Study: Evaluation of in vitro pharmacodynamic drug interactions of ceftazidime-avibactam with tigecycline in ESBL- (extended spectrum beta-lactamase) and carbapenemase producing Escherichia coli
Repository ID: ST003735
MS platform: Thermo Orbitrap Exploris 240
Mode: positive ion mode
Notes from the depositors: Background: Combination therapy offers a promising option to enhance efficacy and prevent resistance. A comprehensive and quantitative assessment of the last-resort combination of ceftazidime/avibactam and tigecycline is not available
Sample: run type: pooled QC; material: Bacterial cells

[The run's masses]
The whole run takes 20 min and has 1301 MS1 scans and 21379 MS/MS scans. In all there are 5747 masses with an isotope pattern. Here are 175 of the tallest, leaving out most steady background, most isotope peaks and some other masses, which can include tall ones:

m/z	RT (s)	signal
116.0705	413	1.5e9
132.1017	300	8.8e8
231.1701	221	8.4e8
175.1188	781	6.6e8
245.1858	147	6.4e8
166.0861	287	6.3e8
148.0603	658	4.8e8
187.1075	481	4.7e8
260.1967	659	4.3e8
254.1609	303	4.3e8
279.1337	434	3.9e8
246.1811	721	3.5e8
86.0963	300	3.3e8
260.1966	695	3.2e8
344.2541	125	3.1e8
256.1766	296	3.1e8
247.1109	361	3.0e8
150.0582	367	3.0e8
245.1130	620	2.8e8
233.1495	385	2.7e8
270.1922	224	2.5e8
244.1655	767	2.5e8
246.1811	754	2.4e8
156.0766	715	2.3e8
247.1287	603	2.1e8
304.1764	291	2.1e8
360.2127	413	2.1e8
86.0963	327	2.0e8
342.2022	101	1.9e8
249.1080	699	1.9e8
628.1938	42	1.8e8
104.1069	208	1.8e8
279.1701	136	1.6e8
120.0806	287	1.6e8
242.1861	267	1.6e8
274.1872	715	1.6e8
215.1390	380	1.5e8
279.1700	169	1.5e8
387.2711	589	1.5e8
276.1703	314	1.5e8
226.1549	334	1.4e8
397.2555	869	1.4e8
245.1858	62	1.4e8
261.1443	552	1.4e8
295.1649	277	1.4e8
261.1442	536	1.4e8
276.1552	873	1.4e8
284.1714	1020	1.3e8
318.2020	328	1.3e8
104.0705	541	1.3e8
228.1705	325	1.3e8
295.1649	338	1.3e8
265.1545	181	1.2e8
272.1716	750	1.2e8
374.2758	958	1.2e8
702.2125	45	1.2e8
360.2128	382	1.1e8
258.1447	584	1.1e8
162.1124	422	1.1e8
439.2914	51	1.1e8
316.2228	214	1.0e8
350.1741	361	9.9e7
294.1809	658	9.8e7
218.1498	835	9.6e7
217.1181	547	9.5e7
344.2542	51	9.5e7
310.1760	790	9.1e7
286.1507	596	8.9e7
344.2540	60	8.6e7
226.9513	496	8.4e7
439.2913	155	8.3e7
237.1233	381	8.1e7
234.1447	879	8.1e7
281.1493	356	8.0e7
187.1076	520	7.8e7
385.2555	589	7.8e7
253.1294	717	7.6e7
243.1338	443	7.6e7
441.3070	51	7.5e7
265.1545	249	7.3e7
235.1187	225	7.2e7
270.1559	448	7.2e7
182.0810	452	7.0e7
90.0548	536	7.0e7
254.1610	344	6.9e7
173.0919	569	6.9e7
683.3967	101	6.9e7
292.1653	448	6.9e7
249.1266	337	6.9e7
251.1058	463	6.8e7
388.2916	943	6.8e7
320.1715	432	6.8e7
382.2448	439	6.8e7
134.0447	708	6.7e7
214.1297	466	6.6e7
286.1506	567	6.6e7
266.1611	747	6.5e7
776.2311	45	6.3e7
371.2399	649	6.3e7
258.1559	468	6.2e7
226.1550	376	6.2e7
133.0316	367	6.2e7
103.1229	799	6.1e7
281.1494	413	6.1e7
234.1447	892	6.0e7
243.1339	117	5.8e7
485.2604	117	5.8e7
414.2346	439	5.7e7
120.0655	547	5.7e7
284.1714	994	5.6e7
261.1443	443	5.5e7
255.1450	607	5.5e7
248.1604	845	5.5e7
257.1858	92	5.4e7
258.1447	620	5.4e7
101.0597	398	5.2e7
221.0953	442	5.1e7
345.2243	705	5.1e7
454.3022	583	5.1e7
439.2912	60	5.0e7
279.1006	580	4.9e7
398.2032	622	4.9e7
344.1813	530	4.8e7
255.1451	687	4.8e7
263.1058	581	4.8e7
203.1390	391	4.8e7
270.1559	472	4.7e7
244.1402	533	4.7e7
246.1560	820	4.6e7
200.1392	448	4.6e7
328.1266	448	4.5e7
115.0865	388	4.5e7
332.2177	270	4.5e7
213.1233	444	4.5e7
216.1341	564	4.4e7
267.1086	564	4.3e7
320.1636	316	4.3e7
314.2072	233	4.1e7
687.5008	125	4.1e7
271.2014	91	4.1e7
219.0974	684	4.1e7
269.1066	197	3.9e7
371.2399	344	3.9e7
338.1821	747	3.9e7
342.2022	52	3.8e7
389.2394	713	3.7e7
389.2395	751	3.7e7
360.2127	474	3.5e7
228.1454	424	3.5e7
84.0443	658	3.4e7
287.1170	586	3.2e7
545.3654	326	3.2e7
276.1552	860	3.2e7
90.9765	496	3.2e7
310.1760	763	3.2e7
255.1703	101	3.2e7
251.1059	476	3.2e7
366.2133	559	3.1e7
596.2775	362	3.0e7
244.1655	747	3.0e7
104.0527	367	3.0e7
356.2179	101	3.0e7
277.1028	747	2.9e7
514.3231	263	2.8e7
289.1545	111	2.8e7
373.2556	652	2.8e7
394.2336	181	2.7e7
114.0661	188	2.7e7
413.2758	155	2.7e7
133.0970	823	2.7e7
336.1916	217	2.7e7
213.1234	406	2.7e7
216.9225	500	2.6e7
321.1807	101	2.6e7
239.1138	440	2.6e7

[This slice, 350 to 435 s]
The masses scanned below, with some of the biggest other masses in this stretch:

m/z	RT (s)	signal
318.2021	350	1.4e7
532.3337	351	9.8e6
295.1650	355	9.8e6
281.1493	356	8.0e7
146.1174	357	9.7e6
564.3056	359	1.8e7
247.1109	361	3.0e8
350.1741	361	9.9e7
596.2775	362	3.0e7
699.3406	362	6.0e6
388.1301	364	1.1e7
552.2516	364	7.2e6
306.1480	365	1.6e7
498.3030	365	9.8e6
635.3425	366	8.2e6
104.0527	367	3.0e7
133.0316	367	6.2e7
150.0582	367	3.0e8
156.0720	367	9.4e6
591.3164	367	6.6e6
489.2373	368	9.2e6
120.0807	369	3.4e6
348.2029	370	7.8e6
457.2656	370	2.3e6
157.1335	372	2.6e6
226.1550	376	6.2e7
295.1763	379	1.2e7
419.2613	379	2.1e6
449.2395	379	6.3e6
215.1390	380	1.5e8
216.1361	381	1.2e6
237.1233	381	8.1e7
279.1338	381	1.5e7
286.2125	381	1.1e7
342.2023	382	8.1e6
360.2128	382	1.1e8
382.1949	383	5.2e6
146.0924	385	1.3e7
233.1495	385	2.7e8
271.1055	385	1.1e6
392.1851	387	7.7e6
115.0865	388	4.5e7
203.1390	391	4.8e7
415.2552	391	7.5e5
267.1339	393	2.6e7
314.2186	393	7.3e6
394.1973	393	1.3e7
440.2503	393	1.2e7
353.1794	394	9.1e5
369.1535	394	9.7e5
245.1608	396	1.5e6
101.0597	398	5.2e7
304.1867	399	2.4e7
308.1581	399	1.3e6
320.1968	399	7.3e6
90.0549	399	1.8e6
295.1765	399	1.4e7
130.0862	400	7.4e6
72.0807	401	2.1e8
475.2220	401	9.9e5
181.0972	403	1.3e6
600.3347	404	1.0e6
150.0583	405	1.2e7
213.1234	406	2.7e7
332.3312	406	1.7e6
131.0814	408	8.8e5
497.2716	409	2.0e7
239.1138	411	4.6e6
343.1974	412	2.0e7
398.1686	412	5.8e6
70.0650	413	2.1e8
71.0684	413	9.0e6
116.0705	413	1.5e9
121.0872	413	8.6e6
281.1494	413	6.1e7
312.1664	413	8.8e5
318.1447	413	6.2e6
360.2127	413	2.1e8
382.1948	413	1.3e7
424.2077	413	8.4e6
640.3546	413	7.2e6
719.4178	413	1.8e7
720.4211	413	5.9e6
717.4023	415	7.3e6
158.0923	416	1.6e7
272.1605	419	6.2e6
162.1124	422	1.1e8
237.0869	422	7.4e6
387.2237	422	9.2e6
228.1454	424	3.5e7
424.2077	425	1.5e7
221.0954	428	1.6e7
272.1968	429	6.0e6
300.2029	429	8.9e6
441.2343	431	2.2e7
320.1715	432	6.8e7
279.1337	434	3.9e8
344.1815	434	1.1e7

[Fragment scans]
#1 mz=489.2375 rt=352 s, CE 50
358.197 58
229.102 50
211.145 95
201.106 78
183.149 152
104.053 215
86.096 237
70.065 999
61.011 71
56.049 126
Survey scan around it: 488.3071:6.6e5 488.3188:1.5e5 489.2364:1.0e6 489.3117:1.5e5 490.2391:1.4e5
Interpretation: C21H37N4O7S+; most likely C21H36N4O7S as [M+H]+. No structure assigned. Class: Polypeptides.
Peak assignments:
  56.049: C3H6N+
  61.011: C2H5S+
  70.065: C4H8N+
  86.096: C5H12N+
  104.053: C4H10NS+
  183.149: C10H19N2O+
  201.106: C9H17N2OS+
  211.145: C11H19N2O2+
  229.102: C6H17N2O7+
  358.197: C16H28N3O6+
Ranked candidates for C21H36N4O7S [M+H]+:
  CCC(C)C(NC(=O)C1CCCN1C(=O)C(N)CCSC)C(=O)NC(CCC(=O)O)C(=O)O (in silico) 0.15
  something else 0.85

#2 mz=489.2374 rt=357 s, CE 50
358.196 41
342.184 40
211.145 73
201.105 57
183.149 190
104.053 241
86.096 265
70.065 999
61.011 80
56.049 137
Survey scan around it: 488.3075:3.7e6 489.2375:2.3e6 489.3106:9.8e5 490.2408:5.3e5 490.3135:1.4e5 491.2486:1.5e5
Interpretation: C21H37N4O7S+; most likely C21H36N4O7S as [M+H]+. No structure assigned. Class: Polypeptides.
Peak assignments:
  56.049: C3H6N+
  61.011: C2H5S+
  70.065: C4H8N+
  86.096: C5H12N+
  104.053: C4H10NS+
  183.149: C10H19N2O+
  201.105: C9H17N2OS+
  211.145: C11H19N2O2+
  358.196: C16H28N3O6+
Ranked candidates for C21H36N4O7S [M+H]+:
  CCC(C)C(NC(=O)C1CCCN1C(=O)C(N)CCSC)C(=O)NC(CCC(=O)O)C(=O)O (in silico) 0.15
  something else 0.85

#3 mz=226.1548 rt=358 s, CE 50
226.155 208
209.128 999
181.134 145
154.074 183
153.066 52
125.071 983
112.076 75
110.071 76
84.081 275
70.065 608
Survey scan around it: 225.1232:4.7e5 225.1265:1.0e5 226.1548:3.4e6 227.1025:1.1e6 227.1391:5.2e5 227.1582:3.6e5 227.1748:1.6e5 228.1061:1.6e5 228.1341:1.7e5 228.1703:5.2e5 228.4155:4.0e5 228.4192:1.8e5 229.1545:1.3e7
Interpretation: C11H20N3O2+; most likely C11H19N3O2 as [M+H]+. No structure assigned. Class: Carboxylic acids and derivatives.
Peak assignments:
  70.065: C4H8N+
  84.081: C5H10N+
  110.071: C5H8N3+
  112.076: C6H10NO+
  125.071: C6H9N2O+
  153.066: C7H9N2O2+ loss of C4H11N
  154.074: C7H10N2O2+•
  181.134: C10H17N2O+ loss of CH3NO
  209.128: C11H17N2O2+ loss of NH3
  226.155: C11H20N3O2+ (precursor)

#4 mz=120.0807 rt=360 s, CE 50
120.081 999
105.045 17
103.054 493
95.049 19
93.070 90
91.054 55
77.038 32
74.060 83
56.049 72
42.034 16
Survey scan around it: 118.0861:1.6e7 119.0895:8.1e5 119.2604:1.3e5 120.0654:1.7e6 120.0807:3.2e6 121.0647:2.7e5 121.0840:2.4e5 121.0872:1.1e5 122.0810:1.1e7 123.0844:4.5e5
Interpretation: Composition C8H10N+; not identified further. May be an in-source fragment.
Peak assignments:
  56.049: C3H6N+ loss of C5H4
  77.038: C6H5+ loss of C2H5N
  91.054: C7H7+ loss of CH3N
  93.070: C7H9+ loss of HCN
  103.054: C8H7+ loss of NH3
  120.081: C8H10N+ (precursor)

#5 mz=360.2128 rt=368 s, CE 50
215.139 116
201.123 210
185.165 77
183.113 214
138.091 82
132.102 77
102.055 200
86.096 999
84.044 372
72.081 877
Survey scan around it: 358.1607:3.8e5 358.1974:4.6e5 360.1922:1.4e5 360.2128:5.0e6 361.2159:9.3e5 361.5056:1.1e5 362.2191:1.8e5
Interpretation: [M+H]+ of C16H29N3O6; a weak lead is Glu-Val-Leu, CC(C)CC(NC(=O)C(NC(=O)C(N)CCC(=O)O)C(C)C)C(=O)O or something close to it. Class: Polypeptides.
Peak assignments:
  72.081: C4H10N+
  84.044: C4H6NO+
  86.096: C5H12N+
  102.055: C4H8NO2+
  132.102: C6H14NO2+
  138.091: C8H12NO+
  183.113: C9H15N2O2+
  185.165: C10H21N2O+
  201.123: C9H17N2O3+
  215.139: C10H19N2O3+

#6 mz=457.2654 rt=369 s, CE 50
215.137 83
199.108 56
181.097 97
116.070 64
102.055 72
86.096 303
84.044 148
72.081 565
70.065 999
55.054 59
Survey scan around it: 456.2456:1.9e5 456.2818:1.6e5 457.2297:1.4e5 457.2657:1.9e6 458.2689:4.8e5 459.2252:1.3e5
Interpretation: Composition C21H37N4O7+; not identified further.
Peak assignments:
  55.054: C4H7+
  70.065: C4H8N+
  72.081: C4H10N+
  84.044: C4H6NO+
  86.096: C5H12N+
  102.055: C4H8NO2+
  116.070: C5H10NO2+
  181.097: C9H13N2O2+
  199.108: C9H15N2O3+

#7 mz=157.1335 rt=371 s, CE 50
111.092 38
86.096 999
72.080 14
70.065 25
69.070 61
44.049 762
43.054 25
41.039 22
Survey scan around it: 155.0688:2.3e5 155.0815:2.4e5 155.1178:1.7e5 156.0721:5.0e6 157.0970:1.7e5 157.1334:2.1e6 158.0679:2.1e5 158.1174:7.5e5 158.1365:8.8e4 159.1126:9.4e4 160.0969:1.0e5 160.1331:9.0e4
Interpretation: C8H17N2O+; most likely C8H16N2O as [M+H]+. No structure assigned.
Peak assignments:
  44.049: C2H6N+
  69.070: C5H9+ loss of C3H8N2O
  86.096: C5H12N+ loss of C3H5NO
Ranked candidates for C8H16N2O [M+H]+:
  2-amino-N-cyclopentylpropanamide, CC(N)C(=O)NC1CCCC1 0.06
  2-amino-1-piperidin-1-ylpropan-1-one, CC(N)C(=O)N1CCCCC1 0.04
  something else 0.90

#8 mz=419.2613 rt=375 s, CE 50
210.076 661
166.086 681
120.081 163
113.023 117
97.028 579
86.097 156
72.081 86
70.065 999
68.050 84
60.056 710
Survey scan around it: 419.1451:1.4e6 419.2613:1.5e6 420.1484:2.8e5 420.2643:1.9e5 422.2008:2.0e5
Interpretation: Ion C17H35N6O6+; neutral C17H34N6O6, RDBE 4; structure open.
Peak assignments:
  68.050: C4H6N+
  70.065: C4H8N+
  72.081: C4H10N+
  86.097: C5H12N+
  97.028: C5H5O2+
  113.023: C5H5O3+
  120.081: C8H10N+
  166.086: C9H12NO2+
  210.076: C10H12NO4+

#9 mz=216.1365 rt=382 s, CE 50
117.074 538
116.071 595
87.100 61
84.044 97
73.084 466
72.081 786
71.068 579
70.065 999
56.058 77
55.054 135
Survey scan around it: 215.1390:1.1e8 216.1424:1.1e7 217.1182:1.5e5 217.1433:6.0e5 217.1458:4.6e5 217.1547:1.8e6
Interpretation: Fragments with one fitting formula: 84.044 C4H6NO+, 72.081 C4H10N+, 70.065 C4H8N+, 55.054 C4H7+. Often a marker: 70.065 (proline immonium); isomers are possible. No confident formula. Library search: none. The spectrum may be mixed.

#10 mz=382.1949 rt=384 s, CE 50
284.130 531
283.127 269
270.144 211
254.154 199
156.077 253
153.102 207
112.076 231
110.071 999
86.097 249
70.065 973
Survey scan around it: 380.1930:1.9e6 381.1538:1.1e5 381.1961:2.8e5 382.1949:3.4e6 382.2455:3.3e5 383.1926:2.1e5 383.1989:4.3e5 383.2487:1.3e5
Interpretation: This mass peaks at the same time as that of scan 5, and the two masses fit one molecule, C16H29N3O6, as [M+H]+ there and [M+Na]+ here. That would make the ion C16H29N3NaO6+.
Peak assignments:
  70.065: C4H8N+
  86.097: C5H12N+
  110.071: C5H8N3+
  153.102: C8H13N2O+
  156.077: C6H10N3O2+
  283.127: C11H20N2NaO5+ loss of C5H9NO

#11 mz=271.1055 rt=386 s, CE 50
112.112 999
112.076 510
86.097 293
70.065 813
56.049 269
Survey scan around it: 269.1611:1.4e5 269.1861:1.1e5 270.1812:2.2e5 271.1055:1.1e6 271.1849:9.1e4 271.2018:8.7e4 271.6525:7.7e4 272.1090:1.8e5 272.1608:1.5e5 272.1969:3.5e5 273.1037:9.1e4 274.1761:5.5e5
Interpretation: C10H20KN2O4+; most likely C10H20N2O4 as [M+K]+. No structure assigned. Class: Carboxylic acids and derivatives. This ion alone may not settle the call.
Peak assignments:
  56.049: C3H6N+
  70.065: C4H8N+
  86.097: C5H12N+
  112.076: C6H10NO+
  112.112: C7H14N+

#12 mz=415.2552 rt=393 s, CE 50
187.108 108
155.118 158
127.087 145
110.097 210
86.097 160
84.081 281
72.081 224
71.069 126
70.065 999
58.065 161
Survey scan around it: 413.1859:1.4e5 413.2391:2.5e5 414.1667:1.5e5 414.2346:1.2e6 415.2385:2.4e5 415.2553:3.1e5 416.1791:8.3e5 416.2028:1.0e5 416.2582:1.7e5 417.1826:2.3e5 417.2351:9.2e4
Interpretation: Fragments with one fitting formula: 155.118 C8H15N2O+, 127.087 C6H11N2O+, 110.097 C7H12N+, 86.097 C5H12N+, 84.081 C5H10N+, 72.081 C4H10N+, 70.065 C4H8N+, 58.065 C3H8N+. Often a marker: 86.097 (leucine or isoleucine immonium), 84.081 (lysine or pipecolate immonium), 70.065 (proline immonium); isomers are possible. No confident formula. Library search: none.

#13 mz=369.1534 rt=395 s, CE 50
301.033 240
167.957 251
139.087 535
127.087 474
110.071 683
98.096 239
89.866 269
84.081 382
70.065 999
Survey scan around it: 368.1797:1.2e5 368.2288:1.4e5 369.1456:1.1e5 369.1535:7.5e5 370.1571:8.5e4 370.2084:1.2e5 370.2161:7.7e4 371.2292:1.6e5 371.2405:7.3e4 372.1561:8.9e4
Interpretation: C14H26KN4O5+; most likely C14H26N4O5 as [M+K]+. No structure assigned. This ion alone may not settle the call.
Peak assignments:
  70.065: C4H8N+
  84.081: C5H10N+
  98.096: C6H12N+
  110.071: C5H8N3+
  127.087: C6H11N2O+
  139.087: C7H11N2O+
  167.957: C3HKN2O4+•

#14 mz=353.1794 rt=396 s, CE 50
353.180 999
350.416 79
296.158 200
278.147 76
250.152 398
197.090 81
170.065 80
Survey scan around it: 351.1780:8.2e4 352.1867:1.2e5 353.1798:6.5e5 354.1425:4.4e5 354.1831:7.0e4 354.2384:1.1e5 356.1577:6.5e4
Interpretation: Elutes with scan 13, and together they fit one molecule, C14H26N4O5, as [M+K]+ there and [M+Na]+ here. That would make the ion C14H26N4NaO5+.
Peak assignments:
  197.090: C7H14N2NaO3+
  250.152: C11H21N3NaO2+
  278.147: C12H21N3NaO3+ loss of C2H5NO2
  296.158: C12H23N3NaO4+ loss of C2H3NO
  353.180: C14H26N4NaO5+ (precursor)
Ranked candidates for C14H26N4O5 [M+Na]+:
  CC(C)C(N)C(=O)NC(C(=O)NCC(=O)NCC(=O)O)C(C)C 0.10
  CC(C)C(N)C(=O)NCC(=O)NC(C(=O)NCC(=O)O)C(C)C (in silico) 0.10
  something else 0.80

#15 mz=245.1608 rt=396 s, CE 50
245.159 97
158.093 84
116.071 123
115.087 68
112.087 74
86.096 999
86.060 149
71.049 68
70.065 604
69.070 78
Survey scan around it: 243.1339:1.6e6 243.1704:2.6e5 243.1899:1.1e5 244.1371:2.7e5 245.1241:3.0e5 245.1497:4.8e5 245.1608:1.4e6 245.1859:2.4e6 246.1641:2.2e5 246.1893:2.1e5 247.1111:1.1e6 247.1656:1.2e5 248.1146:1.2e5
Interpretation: C10H21N4O3+; most likely C10H20N4O3 as [M+H]+. No structure assigned.
Peak assignments:
  69.070: C5H9+
  70.065: C4H8N+
  71.049: C4H7O+
  86.060: C4H8NO+
  86.096: C5H12N+
  112.087: C5H10N3+
  115.087: C5H11N2O+
  116.071: C5H10NO2+
  245.159: C10H21N4O3+ (precursor)

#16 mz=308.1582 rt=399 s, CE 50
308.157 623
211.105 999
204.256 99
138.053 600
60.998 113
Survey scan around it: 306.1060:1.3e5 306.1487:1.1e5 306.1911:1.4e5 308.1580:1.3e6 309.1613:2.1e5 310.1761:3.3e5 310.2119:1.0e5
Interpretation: Composition C13H23N3NaO4+; not identified further.
Peak assignments:
  138.053: C5H9NNaO2+
  211.105: C8H16N2NaO3+ loss of C5H7NO
  308.157: C13H23N3NaO4+ (precursor)
Ranked candidates for C13H23N3O4 [M+Na]+:
  CC(C)CC(N)C(=O)NCC(=O)N1CCCC1C(=O)O 0.09
  Ala-Val-Pro, CC(N)C(=O)NC(C(=O)N1CCCC1C(=O)O)C(C)C 0.06
  CNCCCCC(NC=O)C(=O)N1CCCC1C(=O)O (in silico) 0.06
  Gly-Leu-Pro, CC(C)CC(NC(=O)CN)C(=O)N1CCCC1C(=O)O 0.05
  Gly-Ile-Pro, CCC(C)C(NC(=O)CN)C(=O)N1CCCC1C(=O)O 0.04
  something else 0.70

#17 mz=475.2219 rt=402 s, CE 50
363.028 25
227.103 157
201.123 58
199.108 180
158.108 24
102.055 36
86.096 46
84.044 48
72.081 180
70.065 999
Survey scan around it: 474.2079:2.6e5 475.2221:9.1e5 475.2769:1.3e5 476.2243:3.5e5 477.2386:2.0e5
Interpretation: Composition C20H35N4O7S+; not identified further. Class: Polypeptides.
Peak assignments:
  70.065: C4H8N+
  72.081: C4H10N+
  84.044: C4H6NO+
  86.096: C5H12N+
  199.108: C9H15N2O3+
  201.123: C9H17N2O3+
  227.103: C10H15N2O4+

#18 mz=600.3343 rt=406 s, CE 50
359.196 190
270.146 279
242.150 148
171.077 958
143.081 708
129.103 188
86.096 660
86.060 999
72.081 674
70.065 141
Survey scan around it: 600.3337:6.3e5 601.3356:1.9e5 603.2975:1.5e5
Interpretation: C26H46N7O9+; most likely C26H45N7O9 as [M+H]+. No structure assigned.
Peak assignments:
  70.065: C4H8N+
  72.081: C4H10N+
  86.060: C4H8NO+
  86.096: C5H12N+
  129.103: C6H13N2O+
  143.081: C6H11N2O2+
  171.077: C7H11N2O3+
  242.150: C11H20N3O3+
  270.146: C13H16N7+
  359.196: C20H27N2O4+

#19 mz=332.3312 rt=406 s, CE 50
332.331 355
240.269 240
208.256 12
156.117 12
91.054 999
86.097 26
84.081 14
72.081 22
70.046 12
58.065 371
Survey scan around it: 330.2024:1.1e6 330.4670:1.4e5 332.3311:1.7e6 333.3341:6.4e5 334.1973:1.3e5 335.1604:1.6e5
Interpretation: Composition C23H42N+; not identified further. Class: Benzene and substituted derivatives.
Peak assignments:
  58.065: C3H8N+
  91.054: C7H7+
  240.269: C16H34N+ loss of C7H8
  332.331: C23H42N+ (precursor)

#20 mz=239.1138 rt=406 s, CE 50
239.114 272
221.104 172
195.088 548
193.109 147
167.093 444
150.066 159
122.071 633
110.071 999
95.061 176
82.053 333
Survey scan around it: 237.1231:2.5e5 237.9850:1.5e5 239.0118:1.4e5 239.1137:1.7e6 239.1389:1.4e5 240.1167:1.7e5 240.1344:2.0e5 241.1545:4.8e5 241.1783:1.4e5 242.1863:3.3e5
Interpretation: Composition C10H15N4O3+; not identified further. Class: Carboxylic acids and derivatives. May be an in-source fragment.
Peak assignments:
  95.061: C5H7N2+
  110.071: C5H8N3+
  122.071: C6H8N3+
  150.066: C7H8N3O+ loss of C3H7NO2
  167.093: C7H11N4O+ loss of C3H4O2
  193.109: C9H13N4O+ loss of CH2O2
  195.088: C8H11N4O2+ loss of C2H4O
  221.104: C10H13N4O2+ loss of H2O
  239.114: C10H15N4O3+ (precursor)

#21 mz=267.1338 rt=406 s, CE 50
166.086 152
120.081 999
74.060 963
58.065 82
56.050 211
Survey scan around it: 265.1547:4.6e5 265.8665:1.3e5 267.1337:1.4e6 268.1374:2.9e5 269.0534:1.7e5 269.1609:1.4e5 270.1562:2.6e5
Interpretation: C13H19N2O4+; most likely C13H18N2O4 as [M+H]+. No structure assigned. Class: Carboxylic acids and derivatives.
Peak assignments:
  56.050: C3H6N+
  58.065: C3H8N+
  74.060: C3H8NO+
  120.081: C8H10N+
  166.086: C9H12NO2+
Ranked candidates for C13H18N2O4 [M+H]+:
  H-Thr-Phe-OH, CC(O)C(N)C(=O)NC(Cc1ccccc1)C(=O)O 0.23
  something else 0.77

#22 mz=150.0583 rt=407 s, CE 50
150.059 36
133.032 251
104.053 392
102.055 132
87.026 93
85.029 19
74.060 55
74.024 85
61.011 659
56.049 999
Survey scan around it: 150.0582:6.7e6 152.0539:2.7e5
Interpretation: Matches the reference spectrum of Methionine. Formula C5H11NO2S, ion [M+H]+, structure CSCCC(N)C(=O)O. Class: Carboxylic acids and derivatives.
Peak assignments:
  56.049: C3H6N+ loss of C2H6O2S
  61.011: C2H5S+ loss of C3H7NO2
  74.024: C2H4NO2+ loss of C3H8S
  74.060: C3H8NO+ loss of C2H4OS
  85.029: C4H5O2+
  87.026: C4H7S+ loss of CH5NO2
  102.055: C4H8NO2+ loss of CH4S
  104.053: C4H10NS+ loss of CH2O2
  133.032: C5H9O2S+ loss of NH3
  150.059: C5H12NO2S+ (precursor)

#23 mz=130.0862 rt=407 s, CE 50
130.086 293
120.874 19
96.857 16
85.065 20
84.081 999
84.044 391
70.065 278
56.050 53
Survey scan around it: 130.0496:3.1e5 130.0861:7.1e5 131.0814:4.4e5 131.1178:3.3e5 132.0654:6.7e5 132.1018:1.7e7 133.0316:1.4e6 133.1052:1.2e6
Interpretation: Composition C6H12NO2+; not identified further. Class: Carboxylic acids and derivatives. May be an in-source fragment.
Peak assignments:
  56.050: C3H6N+ loss of C3H6O2
  70.065: C4H8N+ loss of C2H4O2
  84.044: C4H6NO+ loss of C2H6O
  84.081: C5H10N+ loss of CH2O2
  130.086: C6H12NO2+ (precursor)

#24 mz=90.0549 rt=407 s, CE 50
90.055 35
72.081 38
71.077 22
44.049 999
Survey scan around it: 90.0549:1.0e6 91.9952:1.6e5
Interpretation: Composition C3H8NO2+; not identified further.
Peak assignments:
  44.049: C2H6N+ loss of CH2O2
  90.055: C3H8NO2+ (precursor)
Ranked candidates for C3H7NO2 [M+H]+:
  Alanine, CC(N)C(=O)O 0.05
  Sarcosine, CNCC(=O)O 0.04
  beta-Alanine, NCCC(=O)O 0.03
  something else 0.88

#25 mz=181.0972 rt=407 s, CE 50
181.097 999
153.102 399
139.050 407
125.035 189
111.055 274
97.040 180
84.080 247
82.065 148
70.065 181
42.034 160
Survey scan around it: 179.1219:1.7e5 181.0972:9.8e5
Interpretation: Composition C9H13N2O2+; not identified further.
Peak assignments:
  42.034: C2H4N+
  70.065: C4H8N+
  82.065: C5H8N+ loss of C4H5NO2
  84.080: C5H10N+ loss of C4H3NO2
  97.040: C4H5N2O+ loss of C5H8O
  111.055: C5H7N2O+ loss of C4H6O
  125.035: C5H5N2O2+ loss of C4H8
  139.050: C6H7N2O2+ loss of C3H6
  153.102: C8H13N2O+ loss of CO
  181.097: C9H13N2O2+ (precursor)

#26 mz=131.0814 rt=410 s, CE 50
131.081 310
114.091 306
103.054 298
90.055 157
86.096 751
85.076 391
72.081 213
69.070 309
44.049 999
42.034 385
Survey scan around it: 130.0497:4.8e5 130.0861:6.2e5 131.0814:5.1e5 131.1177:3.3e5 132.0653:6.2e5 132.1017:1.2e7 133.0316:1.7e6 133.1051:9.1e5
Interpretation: C5H11N2O2+; most likely C5H10N2O2 as [M+H]+. No structure assigned.
Peak assignments:
  42.034: C2H4N+ loss of C3H7NO2
  44.049: C2H6N+ loss of C3H5NO2
  72.081: C4H10N+ loss of CHNO2
  85.076: C4H9N2+ loss of CH2O2
  90.055: C3H8NO2+ loss of C2H3N
  131.081: C5H11N2O2+ (precursor)

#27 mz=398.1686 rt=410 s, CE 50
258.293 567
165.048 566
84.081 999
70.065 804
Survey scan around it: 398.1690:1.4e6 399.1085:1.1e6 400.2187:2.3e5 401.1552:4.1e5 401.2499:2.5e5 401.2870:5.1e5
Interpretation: C16H29KN3O6+; most likely C16H29N3O6 as [M+K]+. No structure assigned. Class: Polypeptides. This ion alone may not settle the call.
Peak assignments:
  70.065: C4H8N+
  84.081: C5H10N+

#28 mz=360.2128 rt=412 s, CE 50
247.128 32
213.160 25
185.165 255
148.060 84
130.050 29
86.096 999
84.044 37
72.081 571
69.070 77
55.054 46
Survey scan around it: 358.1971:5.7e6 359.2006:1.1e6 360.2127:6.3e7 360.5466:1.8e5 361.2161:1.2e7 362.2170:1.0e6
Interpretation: Comes out with scan 27, and together they fit one molecule, C16H29N3O6, as [M+K]+ there and [M+H]+ here. [M+H]+ of C16H29N3O6; a weak lead is Ile-Val-Glu, CCC(C)C(N)C(=O)NC(C(=O)NC(CCC(=O)O)C(=O)O)C(C)C or something close to it. Class: Polypeptides.
Peak assignments:
  55.054: C4H7+
  69.070: C5H9+
  72.081: C4H10N+
  86.096: C5H12N+
  148.060: C5H10NO4+
  185.165: C10H21N2O+
Ranked candidates for C16H29N3O6 [M+H]+:
  Ile-Val-Glu, CCC(C)C(N)C(=O)NC(C(=O)NC(CCC(=O)O)C(=O)O)C(C)C 0.42
  Leu-Val-Glu, CC(C)CC(N)C(=O)NC(C(=O)NC(CCC(=O)O)C(=O)O)C(C)C 0.06
  Val-Ile-Glu, CCC(C)C(NC(=O)C(N)C(C)C)C(=O)NC(CCC(=O)O)C(=O)O 0.04
  something else 0.48

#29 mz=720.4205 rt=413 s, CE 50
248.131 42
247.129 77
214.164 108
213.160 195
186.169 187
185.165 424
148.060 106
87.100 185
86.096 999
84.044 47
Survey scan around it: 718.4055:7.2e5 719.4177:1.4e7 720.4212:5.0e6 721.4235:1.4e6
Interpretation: Composition C32H59N6O12+; not identified further. The selected precursor is its M+1 isotope peak.

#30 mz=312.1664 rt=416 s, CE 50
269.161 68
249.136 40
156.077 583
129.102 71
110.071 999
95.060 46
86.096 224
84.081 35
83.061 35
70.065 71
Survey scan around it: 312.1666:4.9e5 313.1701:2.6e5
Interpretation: Fragments with one fitting formula: 156.077 C6H10N3O2+, 129.102 C6H13N2O+, 110.071 C5H8N3+, 86.096 C5H12N+, 70.065 C4H8N+. Often a marker: 110.071 (histidine immonium), 86.096 (leucine or isoleucine immonium); isomers are possible. No confident formula. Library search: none.

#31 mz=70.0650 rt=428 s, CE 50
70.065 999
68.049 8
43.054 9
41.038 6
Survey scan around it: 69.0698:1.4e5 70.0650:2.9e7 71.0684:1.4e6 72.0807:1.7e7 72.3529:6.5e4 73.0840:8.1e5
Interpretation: Composition C4H8N+; not identified further.
Peak assignments:
  41.038: C3H5+ loss of CH3N
  43.054: C3H7+ loss of HCN
  70.065: C4H8N+ (precursor)

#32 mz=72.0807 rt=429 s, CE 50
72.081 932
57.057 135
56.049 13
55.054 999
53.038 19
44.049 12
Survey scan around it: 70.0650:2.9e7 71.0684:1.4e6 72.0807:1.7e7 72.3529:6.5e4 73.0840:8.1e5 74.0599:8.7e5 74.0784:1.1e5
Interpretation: Composition C4H10N+; not identified further. May be an in-source fragment.
Peak assignments:
  55.054: C4H7+ loss of NH3
  72.081: C4H10N+ (precursor)

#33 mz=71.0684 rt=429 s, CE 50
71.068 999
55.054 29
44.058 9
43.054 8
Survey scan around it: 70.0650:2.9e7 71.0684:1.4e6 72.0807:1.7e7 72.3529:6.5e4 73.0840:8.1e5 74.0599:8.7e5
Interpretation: Composition C4H8N+; not identified further. The selected precursor is its M+1 isotope peak.

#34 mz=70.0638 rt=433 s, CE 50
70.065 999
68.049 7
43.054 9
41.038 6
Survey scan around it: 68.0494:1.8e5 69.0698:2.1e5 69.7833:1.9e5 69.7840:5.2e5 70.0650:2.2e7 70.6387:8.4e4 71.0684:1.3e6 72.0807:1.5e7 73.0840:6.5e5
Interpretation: Tentative composition C4H8N+.
Peak assignments:
  41.038: C3H5+ loss of CH3N
  43.054: C3H7+ loss of HCN
  70.065: C4H8N+ (precursor)

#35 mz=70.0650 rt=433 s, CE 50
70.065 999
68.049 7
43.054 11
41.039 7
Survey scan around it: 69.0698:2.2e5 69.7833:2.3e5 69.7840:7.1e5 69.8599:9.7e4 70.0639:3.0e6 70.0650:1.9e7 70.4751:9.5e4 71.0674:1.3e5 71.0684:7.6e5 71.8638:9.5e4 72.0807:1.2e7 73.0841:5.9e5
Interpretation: Composition C4H8N+; not identified further.
Peak assignments:
  41.039: C3H5+ loss of CH3N
  43.054: C3H7+ loss of HCN
  70.065: C4H8N+ (precursor)

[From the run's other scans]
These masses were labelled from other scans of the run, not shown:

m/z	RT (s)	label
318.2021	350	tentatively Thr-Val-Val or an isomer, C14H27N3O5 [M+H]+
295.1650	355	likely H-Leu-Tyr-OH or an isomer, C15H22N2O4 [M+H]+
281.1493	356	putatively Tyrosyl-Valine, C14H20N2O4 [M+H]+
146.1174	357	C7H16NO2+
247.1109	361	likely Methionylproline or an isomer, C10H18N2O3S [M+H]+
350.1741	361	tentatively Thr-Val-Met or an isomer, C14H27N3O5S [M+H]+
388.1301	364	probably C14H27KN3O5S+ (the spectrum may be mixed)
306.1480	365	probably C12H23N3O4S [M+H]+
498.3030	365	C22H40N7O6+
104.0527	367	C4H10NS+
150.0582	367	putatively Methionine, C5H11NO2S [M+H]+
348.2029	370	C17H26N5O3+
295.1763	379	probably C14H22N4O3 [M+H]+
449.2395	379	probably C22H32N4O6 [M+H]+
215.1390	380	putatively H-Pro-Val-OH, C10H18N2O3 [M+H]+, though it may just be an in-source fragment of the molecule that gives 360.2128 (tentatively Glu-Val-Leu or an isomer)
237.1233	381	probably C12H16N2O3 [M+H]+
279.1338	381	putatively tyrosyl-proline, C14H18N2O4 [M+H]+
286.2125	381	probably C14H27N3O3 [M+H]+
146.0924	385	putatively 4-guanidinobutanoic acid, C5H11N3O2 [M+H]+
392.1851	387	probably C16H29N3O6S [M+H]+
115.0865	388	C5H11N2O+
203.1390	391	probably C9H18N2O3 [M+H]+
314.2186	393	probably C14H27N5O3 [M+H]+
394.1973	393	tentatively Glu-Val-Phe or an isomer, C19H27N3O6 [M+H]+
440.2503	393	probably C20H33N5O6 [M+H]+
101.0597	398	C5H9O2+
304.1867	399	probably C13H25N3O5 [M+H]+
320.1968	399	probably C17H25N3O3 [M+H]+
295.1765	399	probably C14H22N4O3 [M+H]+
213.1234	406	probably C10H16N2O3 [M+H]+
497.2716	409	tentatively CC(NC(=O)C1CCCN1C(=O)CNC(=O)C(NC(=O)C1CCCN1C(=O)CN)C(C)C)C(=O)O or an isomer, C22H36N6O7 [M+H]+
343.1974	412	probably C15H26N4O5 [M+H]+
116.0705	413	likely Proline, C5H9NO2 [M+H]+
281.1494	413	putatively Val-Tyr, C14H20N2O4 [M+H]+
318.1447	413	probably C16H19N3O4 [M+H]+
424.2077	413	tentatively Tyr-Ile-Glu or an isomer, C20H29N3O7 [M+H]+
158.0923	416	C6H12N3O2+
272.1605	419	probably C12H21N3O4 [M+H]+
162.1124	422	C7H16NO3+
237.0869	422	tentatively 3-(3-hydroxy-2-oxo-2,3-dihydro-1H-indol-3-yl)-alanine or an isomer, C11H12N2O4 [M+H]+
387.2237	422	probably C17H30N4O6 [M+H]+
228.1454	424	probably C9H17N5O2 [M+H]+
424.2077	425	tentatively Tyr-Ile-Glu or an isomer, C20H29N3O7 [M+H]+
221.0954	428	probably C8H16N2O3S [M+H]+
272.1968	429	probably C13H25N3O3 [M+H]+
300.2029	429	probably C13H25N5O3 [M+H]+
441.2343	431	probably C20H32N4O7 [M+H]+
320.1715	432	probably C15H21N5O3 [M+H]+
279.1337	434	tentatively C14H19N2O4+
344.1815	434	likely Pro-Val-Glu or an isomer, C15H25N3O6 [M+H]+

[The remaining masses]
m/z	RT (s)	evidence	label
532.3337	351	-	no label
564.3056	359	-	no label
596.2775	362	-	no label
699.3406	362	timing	probably [2M+H]+ of the molecule that gives 350.1741 (tentatively Thr-Val-Met or an isomer)
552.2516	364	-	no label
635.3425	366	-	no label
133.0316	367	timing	probably [M+H-NH3]+ of the molecule that gives 150.0582 (putatively Methionine)
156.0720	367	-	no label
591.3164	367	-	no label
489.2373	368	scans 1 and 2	probably C21H36N4O7S [M+H]+
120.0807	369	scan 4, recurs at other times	C8H10N+ (perhaps background, or a peak's tail)
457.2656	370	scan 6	C21H37N4O7+
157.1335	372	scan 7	probably C8H16N2O [M+H]+
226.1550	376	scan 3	probably C11H19N3O2 [M+H]+
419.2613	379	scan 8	C17H35N6O6+
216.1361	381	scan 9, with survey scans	probably an isotope peak of 215.1390
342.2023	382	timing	probably [M+H-H2O]+ of the molecule that gives 360.2128 (tentatively Glu-Val-Leu or an isomer)
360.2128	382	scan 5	tentatively Glu-Val-Leu or an isomer, C16H29N3O6 [M+H]+
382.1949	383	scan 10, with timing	probably [M+Na]+ of the molecule that gives 360.2128 (tentatively Glu-Val-Leu or an isomer)
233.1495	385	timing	probably [M+H]+ of the molecule that gives 271.1055 (C10H20N2O4)
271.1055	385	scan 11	probably C10H20N2O4 [M+K]+
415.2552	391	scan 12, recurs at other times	no label (perhaps background, or a peak's tail)
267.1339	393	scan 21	probably C13H18N2O4 [M+H]+
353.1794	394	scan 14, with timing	probably [M+Na]+ of the molecule that gives 369.1535 (C14H26N4O5)
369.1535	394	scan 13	probably C14H26N4O5 [M+K]+
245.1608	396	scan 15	probably C10H20N4O3 [M+H]+
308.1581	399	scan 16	C13H23N3NaO4+
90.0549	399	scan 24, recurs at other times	C3H8NO2+ (perhaps background, or a peak's tail)
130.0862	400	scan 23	C6H12NO2+
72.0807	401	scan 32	C4H10N+
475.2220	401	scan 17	C20H35N4O7S+
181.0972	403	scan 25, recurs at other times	C9H13N2O2+ (perhaps background, or a peak's tail)
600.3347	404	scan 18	probably C26H45N7O9 [M+H]+
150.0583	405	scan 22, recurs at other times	putatively Methionine, C5H11NO2S [M+H]+ (perhaps background, or a peak's tail)
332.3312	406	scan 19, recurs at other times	C23H42N+ (perhaps background, or a peak's tail)
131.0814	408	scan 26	probably C5H10N2O2 [M+H]+
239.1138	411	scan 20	C10H15N4O3+
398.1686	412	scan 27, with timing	probably [M+K]+ of the molecule that gives 360.2127 (tentatively Ile-Val-Glu or an isomer)
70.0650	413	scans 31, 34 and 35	C4H8N+
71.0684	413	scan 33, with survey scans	probably an isotope peak of 70.0650
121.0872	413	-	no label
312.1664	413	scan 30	no label
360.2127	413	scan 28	tentatively Ile-Val-Glu or an isomer, C16H29N3O6 [M+H]+
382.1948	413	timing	probably [M+Na]+ of the molecule that gives 360.2127 (tentatively Ile-Val-Glu or an isomer)
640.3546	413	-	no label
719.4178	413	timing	probably [2M+H]+ of the molecule that gives 360.2127 (tentatively Ile-Val-Glu or an isomer)
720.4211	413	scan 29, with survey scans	probably an isotope peak of 719.4178
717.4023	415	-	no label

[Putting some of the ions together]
- At 361 s, 2 masses probably come from one molecule, tentatively Thr-Val-Met or an isomer (C14H27N3O5S): 350.1741 [M+H]+ and 699.3406 [2M+H]+.
- At 367 s, 2 masses probably come from one molecule, putatively Methionine (C5H11NO2S): 150.0582 [M+H]+ and 133.0316 [M+H-NH3]+.
- At 382 s, 3 masses probably come from one molecule, tentatively Glu-Val-Leu or an isomer (C16H29N3O6): 360.2128 [M+H]+, 382.1949 [M+Na]+ and 342.2023 [M+H-H2O]+.
- At 385 s, 2 masses probably come from one molecule, C10H20N2O4: 271.1055 [M+K]+ and 233.1495 [M+H]+.
- At 394 s, 2 masses probably come from one molecule, C14H26N4O5: 369.1535 [M+K]+ and 353.1794 [M+Na]+.
- At 413 s, 4 masses probably come from one molecule, tentatively Ile-Val-Glu or an isomer (C16H29N3O6): 360.2127 [M+H]+, 382.1948 [M+Na]+, 398.1686 [M+K]+ and 719.4178 [2M+H]+.